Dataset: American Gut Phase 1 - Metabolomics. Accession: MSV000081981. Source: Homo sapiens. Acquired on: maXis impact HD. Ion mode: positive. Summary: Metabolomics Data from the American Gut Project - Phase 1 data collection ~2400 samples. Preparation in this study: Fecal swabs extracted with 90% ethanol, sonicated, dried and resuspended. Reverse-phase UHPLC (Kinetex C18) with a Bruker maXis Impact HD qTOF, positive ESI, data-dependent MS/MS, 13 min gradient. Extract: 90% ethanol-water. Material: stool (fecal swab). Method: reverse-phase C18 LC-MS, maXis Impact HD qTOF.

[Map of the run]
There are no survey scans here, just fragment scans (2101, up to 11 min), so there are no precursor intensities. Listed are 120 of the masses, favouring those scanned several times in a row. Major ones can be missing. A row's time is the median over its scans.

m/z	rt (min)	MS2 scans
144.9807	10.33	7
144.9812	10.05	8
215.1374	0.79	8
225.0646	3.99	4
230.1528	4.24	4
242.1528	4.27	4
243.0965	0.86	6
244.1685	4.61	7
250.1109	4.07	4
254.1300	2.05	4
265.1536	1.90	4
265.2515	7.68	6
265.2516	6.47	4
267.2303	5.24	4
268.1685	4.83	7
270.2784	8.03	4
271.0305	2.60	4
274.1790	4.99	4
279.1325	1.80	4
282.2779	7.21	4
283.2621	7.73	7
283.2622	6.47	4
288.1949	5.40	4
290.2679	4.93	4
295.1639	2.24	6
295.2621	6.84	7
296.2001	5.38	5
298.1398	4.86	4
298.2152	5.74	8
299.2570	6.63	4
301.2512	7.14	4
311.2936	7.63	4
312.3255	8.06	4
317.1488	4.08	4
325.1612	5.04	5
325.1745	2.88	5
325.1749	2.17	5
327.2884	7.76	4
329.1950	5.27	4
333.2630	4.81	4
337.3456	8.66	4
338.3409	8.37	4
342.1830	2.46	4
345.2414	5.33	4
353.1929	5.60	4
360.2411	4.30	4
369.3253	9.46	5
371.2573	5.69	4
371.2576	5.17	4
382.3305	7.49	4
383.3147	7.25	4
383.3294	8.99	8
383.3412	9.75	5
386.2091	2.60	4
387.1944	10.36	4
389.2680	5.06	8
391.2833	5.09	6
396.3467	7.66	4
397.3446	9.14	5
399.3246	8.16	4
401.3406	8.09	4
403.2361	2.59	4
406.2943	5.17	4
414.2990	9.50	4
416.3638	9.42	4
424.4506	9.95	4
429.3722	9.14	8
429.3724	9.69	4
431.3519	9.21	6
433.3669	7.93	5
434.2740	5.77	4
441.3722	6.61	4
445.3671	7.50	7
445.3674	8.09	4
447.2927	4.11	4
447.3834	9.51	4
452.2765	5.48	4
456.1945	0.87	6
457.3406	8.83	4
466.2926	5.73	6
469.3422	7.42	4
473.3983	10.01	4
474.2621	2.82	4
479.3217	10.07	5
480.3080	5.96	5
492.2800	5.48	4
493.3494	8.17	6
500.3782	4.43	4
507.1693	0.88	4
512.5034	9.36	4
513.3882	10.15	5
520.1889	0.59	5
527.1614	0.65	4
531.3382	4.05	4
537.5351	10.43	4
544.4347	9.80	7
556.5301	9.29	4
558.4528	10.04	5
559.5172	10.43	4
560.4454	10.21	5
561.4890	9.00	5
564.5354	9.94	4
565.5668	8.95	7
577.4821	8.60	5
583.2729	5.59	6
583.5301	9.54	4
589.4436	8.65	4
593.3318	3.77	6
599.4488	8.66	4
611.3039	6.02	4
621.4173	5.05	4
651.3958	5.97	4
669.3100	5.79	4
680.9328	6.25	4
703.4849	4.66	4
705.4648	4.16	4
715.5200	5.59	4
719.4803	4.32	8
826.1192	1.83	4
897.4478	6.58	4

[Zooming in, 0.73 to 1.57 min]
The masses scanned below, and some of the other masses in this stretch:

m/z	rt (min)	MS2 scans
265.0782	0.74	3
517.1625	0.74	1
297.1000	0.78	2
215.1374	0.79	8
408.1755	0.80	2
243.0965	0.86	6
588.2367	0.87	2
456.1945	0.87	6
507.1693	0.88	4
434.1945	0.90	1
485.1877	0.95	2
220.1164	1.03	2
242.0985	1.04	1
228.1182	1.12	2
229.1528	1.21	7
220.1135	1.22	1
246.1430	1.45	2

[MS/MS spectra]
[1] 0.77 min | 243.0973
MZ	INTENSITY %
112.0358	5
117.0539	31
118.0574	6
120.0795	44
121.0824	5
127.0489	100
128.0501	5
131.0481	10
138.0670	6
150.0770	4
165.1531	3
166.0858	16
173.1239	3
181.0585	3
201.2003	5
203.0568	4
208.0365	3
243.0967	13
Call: Ion C10H15N2O5+, likely [M+H]+ of C10H14N2O5; structure open. This scan alone may not settle the call. Confidence 0.92.
Chance of each structure for C10H14N2O5 [M+H]+: Thymidine, Cc1cn(C2CC(O)C(CO)O2)c(=O)[nH]c1=O (0.27); none of these (0.73)
Annotated peaks: 243.0967 C10H15N2O5+ (precursor); 166.0858 C9H12NO2+ (loss of CH3NO3); 131.0481 C9H7O+; 127.0489 C5H7N2O2+; 120.0795 C8H10N+; 117.0539 C5H9O3+

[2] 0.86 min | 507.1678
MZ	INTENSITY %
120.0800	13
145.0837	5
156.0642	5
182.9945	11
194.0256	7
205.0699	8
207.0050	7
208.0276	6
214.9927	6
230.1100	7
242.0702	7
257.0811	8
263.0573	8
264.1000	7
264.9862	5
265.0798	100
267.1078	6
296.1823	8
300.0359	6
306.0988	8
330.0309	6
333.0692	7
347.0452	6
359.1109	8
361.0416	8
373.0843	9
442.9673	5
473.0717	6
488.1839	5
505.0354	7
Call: Appears at about the same time as scan 1, and together they fit one molecule, C10H14N2O5, as [M+H]+ there and [2M+Na]+ here. The ion is then C20H28N4NaO10+.
Annotated peaks: 373.0843 C14H17N2O10+; 330.0309 C12H9N3NaO7+; 296.1823 C16H26NO4+; 267.1078 C14H16N2NaO2+; 265.0798 C12H13N2O5+; 264.1000 C17H14NO2+; 230.1100 C7H17N3NaO4+; 194.0256 C3H9NNaO7+; 156.0642 C7H10NO3+; 120.0800 C8H10N+

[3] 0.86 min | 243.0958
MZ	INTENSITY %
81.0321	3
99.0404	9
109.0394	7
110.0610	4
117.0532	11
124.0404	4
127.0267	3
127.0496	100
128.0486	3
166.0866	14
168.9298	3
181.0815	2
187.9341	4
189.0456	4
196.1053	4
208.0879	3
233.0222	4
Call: Ion C10H15N2O5+, likely [M+H]+ of C10H14N2O5; structure open. Confidence 0.86. Likely class: Carboxylic acids and derivatives. This scan alone may not settle the call.
Chance of each structure for C10H14N2O5 [M+H]+: O=C(O)CCC1NC(=O)C2CC(O)CN2C1=O (in silico) (0.17); none of these (0.83)
Annotated peaks: 127.0496 C5H7N2O2+; 117.0532 C5H9O3+; 109.0394 C5H5N2O+

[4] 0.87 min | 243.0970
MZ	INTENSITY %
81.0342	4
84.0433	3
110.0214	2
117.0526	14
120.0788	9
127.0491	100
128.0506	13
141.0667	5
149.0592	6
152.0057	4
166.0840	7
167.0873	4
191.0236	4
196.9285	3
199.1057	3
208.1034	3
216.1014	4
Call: Ion C10H15N2O5+, likely [M+H]+ of C10H14N2O5; structure open. This scan alone may not settle the call. Confidence 0.75.
Annotated peaks: 166.0840 C9H12NO2+ (loss of CH3NO3); 149.0592 C9H9O2+ (loss of CH6N2O3); 127.0491 C5H7N2O2+; 120.0788 C8H10N+

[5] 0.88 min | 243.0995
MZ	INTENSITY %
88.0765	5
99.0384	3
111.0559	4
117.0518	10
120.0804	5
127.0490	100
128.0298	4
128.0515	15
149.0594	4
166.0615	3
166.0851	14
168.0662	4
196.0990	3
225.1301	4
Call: Ranked ion formulas (unconfirmed): C9H16N4O2P+, score 0.12.

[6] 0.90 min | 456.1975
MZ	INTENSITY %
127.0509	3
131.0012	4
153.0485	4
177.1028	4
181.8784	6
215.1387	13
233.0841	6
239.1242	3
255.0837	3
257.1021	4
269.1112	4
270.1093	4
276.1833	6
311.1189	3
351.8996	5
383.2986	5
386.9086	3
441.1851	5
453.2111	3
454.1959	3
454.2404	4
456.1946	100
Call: Tentative composition C23H31NNaO7+.

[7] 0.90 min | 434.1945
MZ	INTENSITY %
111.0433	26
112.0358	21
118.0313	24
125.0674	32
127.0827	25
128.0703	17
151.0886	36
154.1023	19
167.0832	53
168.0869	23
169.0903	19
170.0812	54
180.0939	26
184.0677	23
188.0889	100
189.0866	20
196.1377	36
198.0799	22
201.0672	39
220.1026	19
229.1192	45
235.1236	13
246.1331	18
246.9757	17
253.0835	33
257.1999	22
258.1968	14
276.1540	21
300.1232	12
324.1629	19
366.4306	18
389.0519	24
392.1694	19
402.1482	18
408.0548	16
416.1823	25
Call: Precursor loses H2O to 416.1823. Small ions: 111.0433 C6H7O2+.

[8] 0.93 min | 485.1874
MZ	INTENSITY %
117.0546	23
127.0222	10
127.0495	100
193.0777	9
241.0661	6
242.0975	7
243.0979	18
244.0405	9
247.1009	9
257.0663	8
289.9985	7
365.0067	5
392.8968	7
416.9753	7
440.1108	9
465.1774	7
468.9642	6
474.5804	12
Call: Ranked ion formulas (unconfirmed): C23H30N2NaO8+, score 0.26. Small ions: 127.0495 C5H7N2O2+.

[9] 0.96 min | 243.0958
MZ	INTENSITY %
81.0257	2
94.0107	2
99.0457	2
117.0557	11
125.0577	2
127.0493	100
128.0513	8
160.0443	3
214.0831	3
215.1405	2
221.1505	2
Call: Tentative composition C10H15N2O5+. This scan alone may not settle the call. Confidence 0.55.
Annotated peaks: 127.0493 C5H7N2O2+; 117.0557 C8H7N+•

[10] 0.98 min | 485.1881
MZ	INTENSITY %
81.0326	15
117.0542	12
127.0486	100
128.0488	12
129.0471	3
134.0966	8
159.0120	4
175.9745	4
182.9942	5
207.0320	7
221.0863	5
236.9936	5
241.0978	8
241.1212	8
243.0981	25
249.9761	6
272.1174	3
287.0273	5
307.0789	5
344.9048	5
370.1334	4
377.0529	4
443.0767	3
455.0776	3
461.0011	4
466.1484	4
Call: Small ions: 128.0488 C9H6N+, 127.0486 C5H7N2O2+, 117.0542 C5H9O3+, 81.0326 C5H5O+.

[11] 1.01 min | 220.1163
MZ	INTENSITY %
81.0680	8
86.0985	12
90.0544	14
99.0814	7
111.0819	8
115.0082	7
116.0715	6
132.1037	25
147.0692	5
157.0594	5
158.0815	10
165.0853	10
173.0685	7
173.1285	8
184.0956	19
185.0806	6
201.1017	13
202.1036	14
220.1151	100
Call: The ion is C9H18NO5+. This scan alone may not settle the call.

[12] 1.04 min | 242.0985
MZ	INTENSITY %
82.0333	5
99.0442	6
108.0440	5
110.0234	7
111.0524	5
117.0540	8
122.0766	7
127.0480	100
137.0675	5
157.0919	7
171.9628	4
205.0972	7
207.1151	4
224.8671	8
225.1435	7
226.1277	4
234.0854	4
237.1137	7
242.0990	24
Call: Tentative composition C9H17NNaO5+. Another ion of the same compound would help confirm this.

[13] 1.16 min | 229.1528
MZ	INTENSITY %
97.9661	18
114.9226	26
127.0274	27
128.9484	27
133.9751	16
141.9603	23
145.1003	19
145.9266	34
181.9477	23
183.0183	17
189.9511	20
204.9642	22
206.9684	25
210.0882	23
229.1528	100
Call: Tentative composition C11H21N2O3+. This scan alone may not settle the call.

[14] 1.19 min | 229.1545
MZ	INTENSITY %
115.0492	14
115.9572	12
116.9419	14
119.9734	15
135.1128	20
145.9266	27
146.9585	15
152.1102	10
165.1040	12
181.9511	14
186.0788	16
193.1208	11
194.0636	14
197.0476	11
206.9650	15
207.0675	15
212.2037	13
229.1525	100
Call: Tentative composition C11H21N2O3+. This scan alone may not settle the call.

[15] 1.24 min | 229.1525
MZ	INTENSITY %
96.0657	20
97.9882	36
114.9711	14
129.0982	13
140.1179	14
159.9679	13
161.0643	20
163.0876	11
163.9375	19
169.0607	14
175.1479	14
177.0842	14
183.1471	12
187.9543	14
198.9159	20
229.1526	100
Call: Tentative composition C11H21N2O3+. This scan alone may not settle the call.

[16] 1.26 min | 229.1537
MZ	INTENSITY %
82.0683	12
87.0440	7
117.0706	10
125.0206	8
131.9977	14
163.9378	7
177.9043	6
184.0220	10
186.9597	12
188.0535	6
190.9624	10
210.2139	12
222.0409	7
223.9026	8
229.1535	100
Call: Tentative composition C11H21N2O3+. This scan alone may not settle the call.

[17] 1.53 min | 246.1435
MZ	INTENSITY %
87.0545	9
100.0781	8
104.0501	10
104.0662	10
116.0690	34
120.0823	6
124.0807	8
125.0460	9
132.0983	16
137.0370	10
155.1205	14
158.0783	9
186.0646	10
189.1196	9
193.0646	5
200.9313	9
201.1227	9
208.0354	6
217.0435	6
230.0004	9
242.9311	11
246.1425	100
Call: The ion is C10H20N3O4+. This scan alone may not settle the call.

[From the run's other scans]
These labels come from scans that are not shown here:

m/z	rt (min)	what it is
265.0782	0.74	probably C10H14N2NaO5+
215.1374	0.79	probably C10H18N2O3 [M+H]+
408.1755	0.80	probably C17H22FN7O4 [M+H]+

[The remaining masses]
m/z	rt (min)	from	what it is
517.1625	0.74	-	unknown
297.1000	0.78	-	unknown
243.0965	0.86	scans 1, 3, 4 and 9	probably C10H14N2O5 [M+H]+
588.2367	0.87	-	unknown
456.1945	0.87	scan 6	tentatively C23H31NNaO7+
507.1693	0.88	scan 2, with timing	probably [2M+Na]+ of the molecule that gives 243.0965 (C10H14N2O5)
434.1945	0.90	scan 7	unknown
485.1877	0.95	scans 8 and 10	unknown
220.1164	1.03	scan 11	probably C9H18NO5+
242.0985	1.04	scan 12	tentatively C9H17NNaO5+
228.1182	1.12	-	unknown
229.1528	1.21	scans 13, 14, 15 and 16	tentatively C11H21N2O3+
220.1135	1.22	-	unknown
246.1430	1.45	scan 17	probably C10H20N3O4+

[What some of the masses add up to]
- At 0.86 min, 2 masses probably come from one molecule, C10H14N2O5: 243.0965 [M+H]+ and 507.1693 [2M+Na]+.